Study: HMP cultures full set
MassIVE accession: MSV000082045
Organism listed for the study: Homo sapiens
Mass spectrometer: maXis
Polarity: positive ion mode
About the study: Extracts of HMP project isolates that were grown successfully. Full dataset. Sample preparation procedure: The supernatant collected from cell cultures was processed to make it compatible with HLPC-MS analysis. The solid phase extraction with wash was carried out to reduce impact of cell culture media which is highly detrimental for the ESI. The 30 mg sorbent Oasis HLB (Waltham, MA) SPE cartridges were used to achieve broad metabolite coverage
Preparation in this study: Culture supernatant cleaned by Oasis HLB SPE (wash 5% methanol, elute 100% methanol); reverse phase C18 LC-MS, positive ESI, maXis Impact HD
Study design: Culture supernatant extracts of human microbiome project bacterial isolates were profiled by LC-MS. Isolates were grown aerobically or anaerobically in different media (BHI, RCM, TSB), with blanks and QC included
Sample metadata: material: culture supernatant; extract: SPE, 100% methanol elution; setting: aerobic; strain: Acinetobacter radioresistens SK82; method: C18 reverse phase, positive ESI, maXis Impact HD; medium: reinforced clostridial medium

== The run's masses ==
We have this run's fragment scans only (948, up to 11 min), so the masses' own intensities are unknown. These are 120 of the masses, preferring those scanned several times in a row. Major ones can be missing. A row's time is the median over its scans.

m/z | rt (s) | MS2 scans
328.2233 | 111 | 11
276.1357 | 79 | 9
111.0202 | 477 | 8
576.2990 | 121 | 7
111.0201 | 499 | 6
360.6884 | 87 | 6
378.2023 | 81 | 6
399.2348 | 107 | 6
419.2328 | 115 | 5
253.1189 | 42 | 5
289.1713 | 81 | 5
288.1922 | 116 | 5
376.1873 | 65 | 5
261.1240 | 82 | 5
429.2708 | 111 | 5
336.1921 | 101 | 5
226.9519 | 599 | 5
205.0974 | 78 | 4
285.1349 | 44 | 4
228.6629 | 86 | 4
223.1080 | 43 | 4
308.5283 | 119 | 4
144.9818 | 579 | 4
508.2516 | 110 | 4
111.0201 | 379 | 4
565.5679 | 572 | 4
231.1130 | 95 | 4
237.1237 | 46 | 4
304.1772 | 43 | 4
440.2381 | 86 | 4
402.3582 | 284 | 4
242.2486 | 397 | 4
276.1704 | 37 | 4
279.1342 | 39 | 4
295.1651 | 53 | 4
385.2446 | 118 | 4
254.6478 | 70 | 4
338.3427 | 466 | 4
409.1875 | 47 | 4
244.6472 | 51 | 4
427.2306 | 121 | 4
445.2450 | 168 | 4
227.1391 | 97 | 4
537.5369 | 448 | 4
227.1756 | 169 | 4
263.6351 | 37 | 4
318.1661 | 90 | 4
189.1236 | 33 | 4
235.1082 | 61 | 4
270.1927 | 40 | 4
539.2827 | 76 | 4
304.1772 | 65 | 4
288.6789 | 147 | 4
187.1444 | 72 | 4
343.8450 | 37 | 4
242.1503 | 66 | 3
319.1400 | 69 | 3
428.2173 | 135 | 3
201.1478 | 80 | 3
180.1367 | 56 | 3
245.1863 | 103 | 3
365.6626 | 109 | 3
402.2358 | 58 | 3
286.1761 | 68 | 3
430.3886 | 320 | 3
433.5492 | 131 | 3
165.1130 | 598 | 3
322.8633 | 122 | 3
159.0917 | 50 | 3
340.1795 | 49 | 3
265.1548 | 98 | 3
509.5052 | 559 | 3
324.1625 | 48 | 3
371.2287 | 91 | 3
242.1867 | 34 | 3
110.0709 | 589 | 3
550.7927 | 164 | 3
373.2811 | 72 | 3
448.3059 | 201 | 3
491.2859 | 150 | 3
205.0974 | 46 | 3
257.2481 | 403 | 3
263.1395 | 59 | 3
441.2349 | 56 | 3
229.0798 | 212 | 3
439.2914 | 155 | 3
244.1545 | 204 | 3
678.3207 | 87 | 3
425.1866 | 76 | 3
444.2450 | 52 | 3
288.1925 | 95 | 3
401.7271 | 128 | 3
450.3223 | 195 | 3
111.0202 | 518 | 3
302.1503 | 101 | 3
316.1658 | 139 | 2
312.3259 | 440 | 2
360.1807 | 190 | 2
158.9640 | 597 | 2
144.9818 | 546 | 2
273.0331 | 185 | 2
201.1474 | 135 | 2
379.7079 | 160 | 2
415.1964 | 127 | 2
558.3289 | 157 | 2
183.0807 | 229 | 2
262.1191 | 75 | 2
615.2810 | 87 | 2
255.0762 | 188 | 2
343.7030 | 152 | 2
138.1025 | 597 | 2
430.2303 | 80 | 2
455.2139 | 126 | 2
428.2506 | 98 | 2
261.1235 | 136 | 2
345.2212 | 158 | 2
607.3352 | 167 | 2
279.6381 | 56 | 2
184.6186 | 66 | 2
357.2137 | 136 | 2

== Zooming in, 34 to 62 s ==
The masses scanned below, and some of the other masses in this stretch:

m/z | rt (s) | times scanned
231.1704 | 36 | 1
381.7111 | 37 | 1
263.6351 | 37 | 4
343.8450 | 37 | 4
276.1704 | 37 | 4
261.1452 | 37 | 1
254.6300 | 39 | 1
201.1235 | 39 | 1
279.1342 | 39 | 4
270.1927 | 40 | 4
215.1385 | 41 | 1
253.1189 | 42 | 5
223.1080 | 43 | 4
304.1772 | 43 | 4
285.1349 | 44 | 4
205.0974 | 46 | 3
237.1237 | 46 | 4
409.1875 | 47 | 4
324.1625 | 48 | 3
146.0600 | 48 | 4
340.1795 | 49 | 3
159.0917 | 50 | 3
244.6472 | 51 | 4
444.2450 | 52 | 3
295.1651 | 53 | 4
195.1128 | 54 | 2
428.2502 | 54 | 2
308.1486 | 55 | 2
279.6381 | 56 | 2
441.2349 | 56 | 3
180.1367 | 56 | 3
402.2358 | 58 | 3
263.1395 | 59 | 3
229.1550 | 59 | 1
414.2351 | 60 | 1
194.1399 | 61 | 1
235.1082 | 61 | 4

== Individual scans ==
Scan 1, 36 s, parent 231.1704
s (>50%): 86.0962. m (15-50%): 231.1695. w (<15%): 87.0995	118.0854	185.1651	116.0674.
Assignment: [M+H]+ of C11H22N2O3; a weak lead is H-Ile-Val-OH, CCC(C)C(N)C(=O)NC(C(=O)O)C(C)C or something close to it.
Assigned peaks:
86.0962 C5H12N+
231.1695 C11H23N2O3+ precursor

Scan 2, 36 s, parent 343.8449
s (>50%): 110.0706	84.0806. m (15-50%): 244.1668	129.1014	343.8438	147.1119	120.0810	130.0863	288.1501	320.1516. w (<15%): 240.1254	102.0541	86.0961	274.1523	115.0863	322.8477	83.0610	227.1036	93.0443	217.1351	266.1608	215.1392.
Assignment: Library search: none. No formula scored well. By mass alone: 115.0863 C5H11N2O+, 102.0541 C4H8NO2+, 93.0443 C5H5N2+, 86.0961 C5H12N+, 84.0806 C5H10N+, 83.0610 C4H7N2+. Often a marker: 84.0806 (lysine or pipecolate immonium); isomers are possible.

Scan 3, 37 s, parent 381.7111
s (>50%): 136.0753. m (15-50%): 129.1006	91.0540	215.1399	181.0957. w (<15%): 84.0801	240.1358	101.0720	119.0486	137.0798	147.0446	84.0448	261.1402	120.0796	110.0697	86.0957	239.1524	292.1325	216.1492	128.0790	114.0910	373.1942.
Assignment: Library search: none. No formula scored well. By mass alone: 91.0540 C7H7+, 86.0957 C5H12N+, 84.0801 C5H10N+, 84.0448 C4H6NO+. Often a marker: 91.0540 (benzyl or tropylium); isomers are possible.

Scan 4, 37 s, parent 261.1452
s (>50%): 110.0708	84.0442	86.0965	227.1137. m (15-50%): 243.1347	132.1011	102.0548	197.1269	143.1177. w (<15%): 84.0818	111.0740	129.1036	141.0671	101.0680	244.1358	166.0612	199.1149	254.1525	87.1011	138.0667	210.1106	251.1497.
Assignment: Ion formula C11H21N2O5+; adduct and structure open.
Assigned peaks:
84.0442 C4H6NO+
84.0818 C5H10N+
86.0965 C5H12N+
102.0548 C4H8NO2+
132.1011 C6H14NO2+
143.1177 C7H15N2O+
197.1269 C10H17N2O2+ loss of CH2O2 + H2O
227.1137 C11H17NO4+•
243.1347 C11H19N2O4+ loss of H2O

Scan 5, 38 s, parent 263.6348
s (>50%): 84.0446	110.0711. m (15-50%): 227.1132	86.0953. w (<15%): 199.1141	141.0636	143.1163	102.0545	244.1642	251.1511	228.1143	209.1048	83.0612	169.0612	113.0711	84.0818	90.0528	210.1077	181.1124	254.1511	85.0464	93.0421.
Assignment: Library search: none. No formula scored well.

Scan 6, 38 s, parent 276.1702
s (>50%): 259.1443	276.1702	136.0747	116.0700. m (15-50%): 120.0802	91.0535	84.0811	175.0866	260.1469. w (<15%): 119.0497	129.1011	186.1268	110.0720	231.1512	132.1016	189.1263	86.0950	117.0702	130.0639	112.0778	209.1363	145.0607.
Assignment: Ion formula C15H22N3O2+; adduct and structure open.
Assigned peaks:
84.0811 C5H10N+
86.0950 C5H12N+
91.0535 C7H7+
116.0700 C5H10NO2+
117.0702 C9H9+
119.0497 C8H7O+
130.0639 C9H8N+
132.1016 C6H14NO2+
136.0747 C8H10NO+
175.0866 C10H11N2O+
186.1268 C13H16N+ loss of C2H6N2O2
189.1263 C13H17O+ loss of C2H5N3O
259.1443 C15H19N2O2+ loss of NH3
276.1702 C15H22N3O2+ precursor
Ranked candidates for C15H21N3O2 [M+H]+:
22% 3-(4-aminobutyl)-6-benzylpiperazine-2,5-dione, NCCCCC1NC(=O)C(Cc2ccccc2)NC1=O
6% CC(C)C1(C)N=C(C(N)Cc2ccc(O)cc2)NC1=O
72% not listed

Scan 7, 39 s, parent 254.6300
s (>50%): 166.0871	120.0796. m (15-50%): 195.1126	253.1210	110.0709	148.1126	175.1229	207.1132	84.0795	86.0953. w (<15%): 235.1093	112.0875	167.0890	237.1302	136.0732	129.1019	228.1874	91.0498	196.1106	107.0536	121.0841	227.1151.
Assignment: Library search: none. No formula scored well.

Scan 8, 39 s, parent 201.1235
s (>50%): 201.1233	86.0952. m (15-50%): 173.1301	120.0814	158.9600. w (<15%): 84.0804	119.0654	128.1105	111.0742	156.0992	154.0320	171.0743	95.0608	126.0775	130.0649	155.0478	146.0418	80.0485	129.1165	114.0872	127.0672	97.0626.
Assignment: Ion formula probably C9H17N2O3+.

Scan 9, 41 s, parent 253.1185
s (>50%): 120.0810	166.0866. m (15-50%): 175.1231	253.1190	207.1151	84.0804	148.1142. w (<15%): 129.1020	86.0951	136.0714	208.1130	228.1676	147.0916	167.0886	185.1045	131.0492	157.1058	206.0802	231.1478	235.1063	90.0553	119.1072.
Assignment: [M+H]+ of C12H16N2O4; probably Ser-phe, NC(CO)C(=O)NC(Cc1ccccc1)C(=O)O or a near isomer.
Assigned peaks:
84.0804 C5H10N+
86.0951 C5H12N+
90.0553 C3H8NO2+
131.0492 C9H7O+
147.0916 C9H11N2+
166.0866 C9H12NO2+ loss of C3H5NO2
175.1231 C11H15N2+ loss of CH2O4
206.0802 C11H12NO3+ loss of CH5NO
235.1063 C12H15N2O3+ loss of H2O
253.1190 C12H17N2O4+ precursor

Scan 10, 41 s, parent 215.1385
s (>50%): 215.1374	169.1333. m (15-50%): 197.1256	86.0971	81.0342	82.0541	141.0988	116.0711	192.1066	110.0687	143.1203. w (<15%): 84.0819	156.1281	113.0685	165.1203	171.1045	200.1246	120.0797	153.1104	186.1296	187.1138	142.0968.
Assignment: Likely formula C10H18N2O3 ([M+H]+, ion C10H19N2O3+).

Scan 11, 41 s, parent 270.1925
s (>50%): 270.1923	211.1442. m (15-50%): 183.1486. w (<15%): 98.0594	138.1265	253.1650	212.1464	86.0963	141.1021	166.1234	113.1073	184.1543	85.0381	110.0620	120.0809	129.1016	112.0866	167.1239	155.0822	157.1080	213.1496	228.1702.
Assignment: Likely formula C12H23N5O2 ([M+H]+, ion C12H24N5O2+).
Assigned peaks:
86.0963 C5H12N+
98.0594 C5H8NO+
113.1073 C6H13N2+
138.1265 C9H16N+
141.1021 C7H13N2O+
166.1234 C10H16NO+
183.1486 C10H19N2O+ loss of C2H5N3O
211.1442 C11H19N2O2+ loss of CH5N3
253.1650 C12H21N4O2+ loss of NH3
270.1923 C12H24N5O2+ precursor
Ranked candidates for C12H23N5O2 [M+H]+:
44% cyclo(L-Leu-Arg), CC(C)CC1NC(=O)C(CCCNC(=N)N)NC1=O
7% CCC(C)C1NC(=O)C(CCCNC(=N)N)NC1=O (in silico)
49% not listed

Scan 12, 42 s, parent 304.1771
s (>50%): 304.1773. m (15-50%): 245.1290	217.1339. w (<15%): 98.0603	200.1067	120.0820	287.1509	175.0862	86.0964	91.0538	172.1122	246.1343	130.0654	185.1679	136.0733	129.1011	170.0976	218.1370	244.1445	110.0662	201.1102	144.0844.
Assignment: [M+H]+ of C15H21N5O2; probably N=C(N)NCCCC1NC(=O)C(Cc2ccccc2)NC1=O or a near isomer. Class: Carboxylic acids and derivatives.
Assigned peaks:
86.0964 C5H12N+
91.0538 C7H7+
98.0603 C5H8NO+
130.0654 C9H8N+
172.1122 C12H14N+
175.0862 C10H11N2O+
200.1067 C13H14NO+
217.1339 C13H17N2O+ loss of C2H5N3O
244.1445 C14H18N3O+ loss of CH4N2O
245.1290 C14H17N2O2+ loss of CH5N3
287.1509 C15H19N4O2+ loss of NH3
304.1773 C15H22N5O2+ precursor

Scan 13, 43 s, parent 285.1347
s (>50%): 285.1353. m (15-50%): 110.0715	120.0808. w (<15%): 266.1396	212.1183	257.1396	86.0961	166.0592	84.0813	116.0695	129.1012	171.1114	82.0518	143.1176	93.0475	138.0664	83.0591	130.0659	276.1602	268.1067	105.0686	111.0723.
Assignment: [M+H]+ of C15H16N4O2; a weak lead is CYCLO(-HIS-PHE), O=C1NC(Cc2cnc[nH]2)C(=O)NC1Cc1ccccc1 or something close to it.
Assigned peaks:
83.0591 C4H7N2+
84.0813 C5H10N+
86.0961 C5H12N+
105.0686 C8H9+
110.0715 C5H8N3+
116.0695 C5H10NO2+
130.0659 C9H8N+
138.0664 C6H8N3O+
212.1183 C13H14N3+ loss of C2H3NO2
257.1396 C14H17N4O+ loss of CO
268.1067 C15H14N3O2+ loss of NH3
285.1353 C15H17N4O2+ precursor

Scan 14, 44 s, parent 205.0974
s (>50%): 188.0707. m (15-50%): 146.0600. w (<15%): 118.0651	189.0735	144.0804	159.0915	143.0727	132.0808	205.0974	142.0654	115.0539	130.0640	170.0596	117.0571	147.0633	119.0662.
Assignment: C11H12N2O2, seen as [M+H]+. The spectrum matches Tryptophan, [nH]1cc(CC(N)C(=O)O)c2ccccc12 (MSI level 2). The isomer O=C(O)CNCc1c[nH]c2ccccc12 fits about as well.
Assigned peaks:
115.0539 C9H7+ loss of C2H6N2O2
118.0651 C8H8N+ loss of C3H5NO2
130.0640 C9H8N+ loss of C2H5NO2
132.0808 C9H10N+ loss of C2H3NO2
142.0654 C10H8N+ loss of CH5NO2
144.0804 C10H10N+ loss of CH3NO2
146.0600 C9H8NO+ loss of C2H5NO
159.0915 C10H11N2+ loss of CH2O2
170.0596 C11H8NO+ loss of H2O + NH3
188.0707 C11H10NO2+ loss of NH3
205.0974 C11H13N2O2+ precursor

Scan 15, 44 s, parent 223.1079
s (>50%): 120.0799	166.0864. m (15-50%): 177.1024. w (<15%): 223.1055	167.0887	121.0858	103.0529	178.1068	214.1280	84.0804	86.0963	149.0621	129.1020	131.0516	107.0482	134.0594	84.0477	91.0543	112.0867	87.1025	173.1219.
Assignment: Neutral formula C11H14N2O3 ([M+H]+); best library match Glycyl-L-phenylalanine, SMILES NCC(=O)NC(Cc1ccccc1)C(=O)O. Stereochemistry is not determined.
Assigned peaks:
103.0529 C8H7+
166.0864 C9H12NO2+ (*NC(Cc1ccccc1)C(=O)O)
177.1024 C10H13N2O+ loss of CH2O2
223.1055 C11H15N2O3+ precursor

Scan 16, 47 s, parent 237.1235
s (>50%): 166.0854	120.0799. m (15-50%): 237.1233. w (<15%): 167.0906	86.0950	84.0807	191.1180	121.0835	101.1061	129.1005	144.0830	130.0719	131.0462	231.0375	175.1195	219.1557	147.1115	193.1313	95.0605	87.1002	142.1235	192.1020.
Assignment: Likely formula C12H16N2O3 ([M+H]+, ion C12H17N2O3+).
Assigned peaks:
84.0807 C5H10N+
86.0950 C5H12N+
166.0854 C9H12NO2+ loss of C3H5NO
191.1180 C11H15N2O+ loss of CH2O2
237.1233 C12H17N2O3+ precursor
Ranked candidates for C12H16N2O3 [M+H]+:
29% Ala-phe, CC(N)C(=O)NC(Cc1ccccc1)C(=O)O
71% not listed

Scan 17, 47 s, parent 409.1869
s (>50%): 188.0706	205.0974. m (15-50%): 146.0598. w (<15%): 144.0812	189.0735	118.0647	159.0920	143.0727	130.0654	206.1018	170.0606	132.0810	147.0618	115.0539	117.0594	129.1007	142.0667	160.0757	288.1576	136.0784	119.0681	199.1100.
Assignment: Appears at about the same time as scan 14, and the two masses fit one molecule, C11H12N2O2, as [M+H]+ there and [2M+H]+ here. The ion is then C22H25N4O4+.
Assigned peaks:
118.0647 C8H8N+
130.0654 C9H8N+
132.0810 C9H10N+
144.0812 C10H10N+
146.0598 C9H8NO+
159.0920 C10H11N2+
170.0606 C11H8NO+
188.0706 C11H10NO2+
205.0974 C11H13N2O2+

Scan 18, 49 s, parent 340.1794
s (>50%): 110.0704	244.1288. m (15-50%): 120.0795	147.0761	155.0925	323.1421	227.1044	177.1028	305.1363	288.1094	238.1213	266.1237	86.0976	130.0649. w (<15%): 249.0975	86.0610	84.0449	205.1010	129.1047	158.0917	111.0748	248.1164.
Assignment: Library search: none. No formula scored well. By mass alone: 130.0649 C9H8N+, 86.0610 C4H8NO+, 84.0449 C4H6NO+. Often a marker: 130.0649 (indole methylene); isomers are possible.

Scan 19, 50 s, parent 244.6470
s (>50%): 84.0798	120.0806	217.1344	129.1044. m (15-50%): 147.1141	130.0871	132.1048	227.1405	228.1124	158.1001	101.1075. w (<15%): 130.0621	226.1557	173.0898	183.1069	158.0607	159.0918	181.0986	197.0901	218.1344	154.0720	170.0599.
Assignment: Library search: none. No formula scored well.

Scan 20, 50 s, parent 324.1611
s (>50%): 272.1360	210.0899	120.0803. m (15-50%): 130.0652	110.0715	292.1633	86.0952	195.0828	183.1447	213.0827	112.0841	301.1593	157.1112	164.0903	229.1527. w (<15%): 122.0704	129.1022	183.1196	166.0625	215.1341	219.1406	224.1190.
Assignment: Ion formula probably C20H22NO3+. This scan alone may not settle the call.

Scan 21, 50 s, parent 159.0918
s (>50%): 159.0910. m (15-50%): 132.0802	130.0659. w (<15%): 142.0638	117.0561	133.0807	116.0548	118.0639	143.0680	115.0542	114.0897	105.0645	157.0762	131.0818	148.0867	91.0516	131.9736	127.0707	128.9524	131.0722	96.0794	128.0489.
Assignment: Likely formula C10H10N2 ([M+H]+, ion C10H11N2+).
Assigned peaks:
115.0542 C9H7+ loss of CH4N2
117.0561 C8H7N+•
118.0639 C8H8N+ loss of C2H3N
130.0659 C9H8N+ loss of CH3N
132.0802 C9H10N+ loss of HCN
142.0638 C10H8N+ loss of NH3
159.0910 C10H11N2+ precursor
Ranked candidates for C10H10N2 [M+H]+:
15% 1,2,3,4-tetrahydropyrrolo[2,3-b]indole, c1ccc2c3c([nH]c2c1)NCC3
85% not listed

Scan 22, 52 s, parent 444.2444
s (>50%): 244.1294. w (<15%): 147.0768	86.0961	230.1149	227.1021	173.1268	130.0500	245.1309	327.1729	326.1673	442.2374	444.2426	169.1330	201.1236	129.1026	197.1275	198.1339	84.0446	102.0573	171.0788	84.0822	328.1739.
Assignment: Likely formula C19H33N5O7 ([M+H]+, ion C19H34N5O7+).
Assigned peaks:
86.0961 C5H12N+
130.0500 C5H8NO3+
147.0768 C5H11N2O3+
227.1021 C10H15N2O4+
244.1294 C10H18N3O4+
326.1673 C10H24N5O7+
Ranked candidates for C19H33N5O7 [M+H]+:
13% CCC(C)C(NC(=O)C(N)CO)C(=O)N1CCCC1C(=O)NC(CCC(N)=O)C(=O)O (in silico)
6% CC(C)CC(NC(=O)C(N)CO)C(=O)N1CCCC1C(=O)NC(CCC(N)=O)C(=O)O (in silico)
81% not listed

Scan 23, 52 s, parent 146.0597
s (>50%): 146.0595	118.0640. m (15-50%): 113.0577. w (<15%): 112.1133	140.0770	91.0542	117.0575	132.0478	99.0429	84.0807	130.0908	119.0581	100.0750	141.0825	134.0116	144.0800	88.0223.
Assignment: Ion formula C9H8NO+; adduct and structure open.
Assigned peaks:
91.0542 C7H7+ loss of C2HNO
118.0640 C8H8N+ loss of CO
146.0595 C9H8NO+ precursor

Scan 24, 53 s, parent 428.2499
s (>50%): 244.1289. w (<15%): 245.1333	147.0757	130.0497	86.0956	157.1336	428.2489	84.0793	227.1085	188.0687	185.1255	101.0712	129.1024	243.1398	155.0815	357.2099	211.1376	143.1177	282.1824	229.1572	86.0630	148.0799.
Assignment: Likely formula C19H33N5O6 ([M+H]+, ion C19H34N5O6+). Class: Polypeptides.
Assigned peaks:
86.0956 C5H12N+
130.0497 C5H8NO3+
147.0757 C5H11N2O3+
157.1336 C8H17N2O+
244.1289 C10H18N3O4+
428.2489 C19H34N5O6+ precursor
Ranked candidates for C19H33N5O6 [M+H]+:
14% CCC(C)C(NC(=O)C(C)N)C(=O)N1CCCC1C(=O)NC(CCC(N)=O)C(=O)O (in silico)
9% CC(C)CC(NC(=O)C(C)N)C(=O)N1CCCC1C(=O)NC(CCC(N)=O)C(=O)O (in silico)
77% not listed

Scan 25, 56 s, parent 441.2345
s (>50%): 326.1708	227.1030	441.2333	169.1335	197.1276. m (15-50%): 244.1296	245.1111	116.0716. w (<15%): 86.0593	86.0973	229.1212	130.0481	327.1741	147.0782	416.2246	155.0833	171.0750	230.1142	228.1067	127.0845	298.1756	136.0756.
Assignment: Likely formula C20H32N4O7 ([M+H]+, ion C20H33N4O7+).
Assigned peaks:
86.0593 C4H8NO+
86.0973 C5H12N+
136.0756 C8H10NO+
169.1335 C9H17N2O+
171.0750 C7H11N2O3+
197.1276 C10H17N2O2+
227.1030 C10H15N2O4+
229.1212 C15H17O2+
244.1296 C10H18N3O4+
245.1111 C10H17N2O5+
298.1756 C14H24N3O4+
326.1708 C15H24N3O5+
441.2333 C20H33N4O7+ precursor

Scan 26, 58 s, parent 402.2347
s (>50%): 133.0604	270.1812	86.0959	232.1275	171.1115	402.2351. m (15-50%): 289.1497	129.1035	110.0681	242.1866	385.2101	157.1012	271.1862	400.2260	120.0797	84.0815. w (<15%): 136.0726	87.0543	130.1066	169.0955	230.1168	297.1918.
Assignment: Likely formula C17H31N5O6 ([M+H]+, ion C17H32N5O6+).
Assigned peaks:
84.0815 C5H10N+
86.0959 C5H12N+
87.0543 C3H7N2O+
133.0604 C4H9N2O3+
157.1012 C12H13+
171.1115 C8H15N2O2+
230.1168 C14H16NO2+
232.1275 C9H18N3O4+
242.1866 C12H24N3O2+
270.1812 C13H24N3O3+
289.1497 C11H21N4O5+
297.1918 C14H25N4O3+
385.2101 C17H29N4O6+ loss of NH3
402.2351 C17H32N5O6+ precursor
Ranked candidates for C17H31N5O6 [M+H]+:
7% CCC(C)C(N)C(=O)NCC(=O)NC(C(=O)NC(CC(N)=O)C(=O)O)C(C)C (in silico)
5% CC(C)CC(N)C(=O)NCC(=O)NC(C(=O)NC(CC(N)=O)C(=O)O)C(C)C (in silico)
88% not listed

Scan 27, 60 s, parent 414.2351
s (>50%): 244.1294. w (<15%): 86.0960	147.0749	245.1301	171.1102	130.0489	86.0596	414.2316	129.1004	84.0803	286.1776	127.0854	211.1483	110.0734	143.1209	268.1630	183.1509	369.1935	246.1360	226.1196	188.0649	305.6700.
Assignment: Likely formula C18H31N5O6 ([M+H]+, ion C18H32N5O6+).
Assigned peaks:
86.0960 C5H12N+
130.0489 C5H8NO3+
244.1294 C10H18N3O4+
414.2316 C18H32N5O6+ precursor
Ranked candidates for C18H31N5O6 [M+H]+:
11% CCC(C)C(NC(=O)CN)C(=O)N1CCCC1C(=O)NC(CCC(N)=O)C(=O)O (in silico)
5% CC(C)CC(NC(=O)CN)C(=O)N1CCCC1C(=O)NC(CCC(N)=O)C(=O)O (in silico)
84% not listed

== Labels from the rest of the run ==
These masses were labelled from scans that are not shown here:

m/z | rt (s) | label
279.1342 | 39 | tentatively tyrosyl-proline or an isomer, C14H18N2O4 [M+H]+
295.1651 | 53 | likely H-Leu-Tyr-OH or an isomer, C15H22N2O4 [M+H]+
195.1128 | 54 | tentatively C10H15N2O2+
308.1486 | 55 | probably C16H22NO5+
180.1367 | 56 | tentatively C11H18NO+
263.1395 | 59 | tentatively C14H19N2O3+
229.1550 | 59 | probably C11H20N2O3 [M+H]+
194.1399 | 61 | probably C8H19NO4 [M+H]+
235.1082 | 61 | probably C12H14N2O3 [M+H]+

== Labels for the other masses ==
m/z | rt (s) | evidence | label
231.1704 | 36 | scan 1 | tentatively H-Ile-Val-OH or an isomer, C11H22N2O3 [M+H]+
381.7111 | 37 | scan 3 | unknown
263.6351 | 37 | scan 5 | unknown
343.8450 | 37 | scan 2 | unknown
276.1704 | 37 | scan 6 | C15H22N3O2+
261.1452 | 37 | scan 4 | C11H21N2O5+
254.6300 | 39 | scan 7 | unknown
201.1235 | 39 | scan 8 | tentatively C9H17N2O3+
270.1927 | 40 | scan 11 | probably C12H23N5O2 [M+H]+
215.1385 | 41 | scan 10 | probably C10H18N2O3 [M+H]+
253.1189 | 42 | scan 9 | likely Ser-phe or an isomer, C12H16N2O4 [M+H]+
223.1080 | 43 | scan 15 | putatively Glycyl-L-phenylalanine, C11H14N2O3 [M+H]+
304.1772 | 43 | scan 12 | likely N=C(N)NCCCC1NC(=O)C(Cc2ccccc2)NC1=O or an isomer, C15H21N5O2 [M+H]+
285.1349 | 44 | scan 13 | tentatively CYCLO(-HIS-PHE) or an isomer, C15H16N4O2 [M+H]+
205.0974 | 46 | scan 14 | putatively Tryptophan or an isomer, C11H12N2O2 [M+H]+
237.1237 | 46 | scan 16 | probably C12H16N2O3 [M+H]+
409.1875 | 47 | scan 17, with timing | probably [2M+H]+ of the molecule that gives 205.0974 (putatively Tryptophan or an isomer)
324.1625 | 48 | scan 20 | tentatively C20H22NO3+
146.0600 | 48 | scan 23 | C9H8NO+
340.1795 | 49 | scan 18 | unknown
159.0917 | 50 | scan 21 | probably C10H10N2 [M+H]+
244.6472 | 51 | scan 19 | unknown
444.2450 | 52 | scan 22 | probably C19H33N5O7 [M+H]+
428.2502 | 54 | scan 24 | probably C19H33N5O6 [M+H]+
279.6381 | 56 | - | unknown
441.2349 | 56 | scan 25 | probably C20H32N4O7 [M+H]+
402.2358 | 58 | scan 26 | probably C17H31N5O6 [M+H]+
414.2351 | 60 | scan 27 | probably C18H31N5O6 [M+H]+

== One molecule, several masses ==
- At 46 s, 2 masses probably come from one molecule, putatively Tryptophan or an isomer (C11H12N2O2): 205.0974 [M+H]+ and 409.1875 [2M+H]+.